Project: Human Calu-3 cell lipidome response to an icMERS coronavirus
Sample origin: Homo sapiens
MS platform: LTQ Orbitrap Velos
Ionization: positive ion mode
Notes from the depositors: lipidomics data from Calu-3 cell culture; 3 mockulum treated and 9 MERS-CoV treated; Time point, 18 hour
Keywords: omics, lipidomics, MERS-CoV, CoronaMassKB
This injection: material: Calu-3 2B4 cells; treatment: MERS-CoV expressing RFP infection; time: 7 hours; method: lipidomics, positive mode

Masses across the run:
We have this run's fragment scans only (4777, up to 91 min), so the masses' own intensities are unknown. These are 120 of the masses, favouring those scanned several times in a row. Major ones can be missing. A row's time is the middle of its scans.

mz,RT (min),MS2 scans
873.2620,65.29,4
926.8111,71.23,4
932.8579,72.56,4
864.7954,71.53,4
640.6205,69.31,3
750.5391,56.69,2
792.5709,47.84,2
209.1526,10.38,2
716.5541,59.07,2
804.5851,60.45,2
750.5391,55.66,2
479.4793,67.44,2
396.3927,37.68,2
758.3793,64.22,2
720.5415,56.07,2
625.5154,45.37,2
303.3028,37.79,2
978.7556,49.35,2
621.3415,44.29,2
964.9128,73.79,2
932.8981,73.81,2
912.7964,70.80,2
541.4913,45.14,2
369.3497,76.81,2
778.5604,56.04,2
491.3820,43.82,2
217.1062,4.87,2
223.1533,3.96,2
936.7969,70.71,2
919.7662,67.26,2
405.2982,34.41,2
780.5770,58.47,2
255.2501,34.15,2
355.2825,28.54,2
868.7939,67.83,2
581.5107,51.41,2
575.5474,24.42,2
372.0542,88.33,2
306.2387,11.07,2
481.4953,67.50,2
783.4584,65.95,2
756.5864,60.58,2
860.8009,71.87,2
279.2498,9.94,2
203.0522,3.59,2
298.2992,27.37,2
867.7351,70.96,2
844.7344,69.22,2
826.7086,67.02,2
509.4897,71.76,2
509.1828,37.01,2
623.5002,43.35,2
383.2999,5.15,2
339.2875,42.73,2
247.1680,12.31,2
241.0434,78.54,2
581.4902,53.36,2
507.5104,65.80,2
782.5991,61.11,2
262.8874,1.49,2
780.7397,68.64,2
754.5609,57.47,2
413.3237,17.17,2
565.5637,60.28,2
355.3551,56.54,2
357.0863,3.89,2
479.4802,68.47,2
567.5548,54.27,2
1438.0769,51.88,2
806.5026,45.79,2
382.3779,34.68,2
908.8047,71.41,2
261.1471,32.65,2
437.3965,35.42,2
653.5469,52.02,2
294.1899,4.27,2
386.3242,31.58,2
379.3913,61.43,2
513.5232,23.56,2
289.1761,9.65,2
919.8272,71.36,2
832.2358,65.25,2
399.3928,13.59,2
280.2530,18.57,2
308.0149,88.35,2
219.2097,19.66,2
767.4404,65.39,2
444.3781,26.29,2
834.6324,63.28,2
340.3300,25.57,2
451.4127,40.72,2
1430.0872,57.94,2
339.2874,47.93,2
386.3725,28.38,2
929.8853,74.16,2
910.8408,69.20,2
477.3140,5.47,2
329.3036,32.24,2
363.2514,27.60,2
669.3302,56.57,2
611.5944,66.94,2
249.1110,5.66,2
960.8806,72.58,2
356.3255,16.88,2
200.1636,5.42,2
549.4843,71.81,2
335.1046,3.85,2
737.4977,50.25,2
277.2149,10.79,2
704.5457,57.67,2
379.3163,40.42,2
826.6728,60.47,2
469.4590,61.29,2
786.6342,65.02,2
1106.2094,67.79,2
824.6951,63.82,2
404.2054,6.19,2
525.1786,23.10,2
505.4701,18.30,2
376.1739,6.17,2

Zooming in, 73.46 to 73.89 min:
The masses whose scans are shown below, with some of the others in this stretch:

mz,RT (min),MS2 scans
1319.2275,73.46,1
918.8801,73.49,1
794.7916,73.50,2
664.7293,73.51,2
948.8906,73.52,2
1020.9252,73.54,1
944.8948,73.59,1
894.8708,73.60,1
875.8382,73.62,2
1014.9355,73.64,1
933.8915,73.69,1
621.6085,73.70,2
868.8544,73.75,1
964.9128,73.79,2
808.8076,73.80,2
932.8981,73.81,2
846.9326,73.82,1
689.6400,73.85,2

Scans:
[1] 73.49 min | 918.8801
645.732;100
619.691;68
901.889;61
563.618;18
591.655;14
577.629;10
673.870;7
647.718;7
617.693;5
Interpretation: Tentative composition C59H116NO5+. A better scan would help confirm this.

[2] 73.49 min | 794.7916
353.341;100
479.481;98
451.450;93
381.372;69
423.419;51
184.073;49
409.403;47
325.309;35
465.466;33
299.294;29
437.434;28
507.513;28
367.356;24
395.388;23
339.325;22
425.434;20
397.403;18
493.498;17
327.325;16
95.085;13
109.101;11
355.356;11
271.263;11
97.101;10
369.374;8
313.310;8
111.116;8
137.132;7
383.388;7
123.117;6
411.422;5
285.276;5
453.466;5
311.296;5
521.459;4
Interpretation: By mass alone: 137.132 C10H17+, 123.117 C9H15+, 111.116 C8H15+, 109.101 C8H13+, 97.101 C7H13+, 95.085 C7H11+. No confident formula. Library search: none.

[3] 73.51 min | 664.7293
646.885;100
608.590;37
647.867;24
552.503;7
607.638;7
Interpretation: Reads as inorganic or metal-containing ion. Estimated probability 0.80.

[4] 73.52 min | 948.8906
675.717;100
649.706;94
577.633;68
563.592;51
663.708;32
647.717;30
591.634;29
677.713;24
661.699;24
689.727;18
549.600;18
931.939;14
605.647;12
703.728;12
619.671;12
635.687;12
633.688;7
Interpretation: Tentative composition C60H118NO6+.

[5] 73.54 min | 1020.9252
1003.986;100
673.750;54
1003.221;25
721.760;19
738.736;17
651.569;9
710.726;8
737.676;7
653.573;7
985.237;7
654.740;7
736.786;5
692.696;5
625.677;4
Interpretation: Tentative composition C67H122NO5+. A better scan would help confirm this.

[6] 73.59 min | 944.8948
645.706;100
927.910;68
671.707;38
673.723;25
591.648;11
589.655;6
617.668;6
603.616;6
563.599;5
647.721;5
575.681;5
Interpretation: Tentative composition C61H118NO5+. A better scan would help confirm this.

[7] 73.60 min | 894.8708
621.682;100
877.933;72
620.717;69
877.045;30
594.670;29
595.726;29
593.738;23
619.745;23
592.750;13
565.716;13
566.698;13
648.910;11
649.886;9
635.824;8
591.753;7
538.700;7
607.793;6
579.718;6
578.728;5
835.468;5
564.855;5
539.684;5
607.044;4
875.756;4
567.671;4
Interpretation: Tentative composition C57H114NO5+. The selected precursor is its M+2 isotope peak.

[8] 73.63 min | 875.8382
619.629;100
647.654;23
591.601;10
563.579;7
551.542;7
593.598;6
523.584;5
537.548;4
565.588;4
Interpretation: Tentative composition C57H111O5+. This ion alone may not settle the call.

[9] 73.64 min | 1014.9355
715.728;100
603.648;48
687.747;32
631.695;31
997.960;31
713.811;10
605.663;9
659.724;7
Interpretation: Tentative composition C65H124NO6+.

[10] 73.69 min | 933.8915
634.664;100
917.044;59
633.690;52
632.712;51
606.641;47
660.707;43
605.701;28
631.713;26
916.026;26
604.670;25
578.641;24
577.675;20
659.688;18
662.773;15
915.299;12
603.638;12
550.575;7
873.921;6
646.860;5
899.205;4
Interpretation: Tentative composition C59H117N2O5+. A better scan would help confirm this.

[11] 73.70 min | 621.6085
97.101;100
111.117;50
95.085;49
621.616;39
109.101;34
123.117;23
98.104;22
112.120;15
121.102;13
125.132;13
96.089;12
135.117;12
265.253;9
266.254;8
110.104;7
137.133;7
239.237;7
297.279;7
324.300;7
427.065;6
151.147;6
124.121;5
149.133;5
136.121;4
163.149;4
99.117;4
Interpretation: By mass alone: 135.117 C10H15+, 125.132 C9H17+, 123.117 C9H15+, 121.102 C9H13+, 111.117 C8H15+, 109.101 C8H13+, 97.101 C7H13+, 95.085 C7H11+. No confident formula. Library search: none.

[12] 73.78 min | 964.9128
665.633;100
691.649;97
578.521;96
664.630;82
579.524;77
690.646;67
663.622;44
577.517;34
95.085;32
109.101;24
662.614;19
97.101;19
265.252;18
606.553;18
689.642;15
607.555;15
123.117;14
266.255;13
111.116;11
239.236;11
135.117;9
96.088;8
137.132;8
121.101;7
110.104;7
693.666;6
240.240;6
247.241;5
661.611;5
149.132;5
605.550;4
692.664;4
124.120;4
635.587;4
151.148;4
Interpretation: Tentative composition C61H120NO6+. The selected precursor is its M+2 isotope peak.

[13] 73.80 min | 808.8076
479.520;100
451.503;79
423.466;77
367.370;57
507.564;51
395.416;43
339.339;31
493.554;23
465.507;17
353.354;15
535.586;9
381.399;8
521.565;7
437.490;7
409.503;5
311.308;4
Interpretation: Tentative composition C52H106NO4+. A better scan would help confirm this. Much of the strong signal is not assigned to this ion.

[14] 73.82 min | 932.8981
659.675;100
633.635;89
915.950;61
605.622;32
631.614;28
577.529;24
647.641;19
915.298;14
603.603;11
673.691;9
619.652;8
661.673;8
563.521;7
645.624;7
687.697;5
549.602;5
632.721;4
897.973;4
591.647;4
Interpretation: Tentative composition C60H118NO5+. A better scan would help confirm this.

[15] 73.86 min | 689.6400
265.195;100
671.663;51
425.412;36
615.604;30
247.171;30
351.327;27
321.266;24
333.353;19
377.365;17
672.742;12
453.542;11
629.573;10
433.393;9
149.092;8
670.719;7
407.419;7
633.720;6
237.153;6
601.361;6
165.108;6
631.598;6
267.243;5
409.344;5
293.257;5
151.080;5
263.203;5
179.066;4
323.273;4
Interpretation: Tentative composition C45H85O4+. A better scan would help confirm this.

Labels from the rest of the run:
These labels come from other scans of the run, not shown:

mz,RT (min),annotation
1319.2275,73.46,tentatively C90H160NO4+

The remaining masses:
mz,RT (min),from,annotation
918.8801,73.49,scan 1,tentatively C59H116NO5+
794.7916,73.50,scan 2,not assigned
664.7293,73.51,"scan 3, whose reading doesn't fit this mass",not assigned
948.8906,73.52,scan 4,tentatively C60H118NO6+
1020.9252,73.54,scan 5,tentatively C67H122NO5+
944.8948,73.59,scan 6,tentatively C61H118NO5+
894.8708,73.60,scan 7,perhaps an isotope peak of C57H114NO5+
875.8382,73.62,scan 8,tentatively C57H111O5+
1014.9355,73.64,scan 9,tentatively C65H124NO6+
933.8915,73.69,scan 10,tentatively C59H117N2O5+
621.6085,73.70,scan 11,not assigned
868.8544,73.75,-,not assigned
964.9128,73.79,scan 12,perhaps an isotope peak of C61H120NO6+
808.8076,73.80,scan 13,tentatively C52H106NO4+ (the spectrum may be mixed)
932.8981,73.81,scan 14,tentatively C60H118NO5+
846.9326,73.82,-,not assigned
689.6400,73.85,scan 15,tentatively C45H85O4+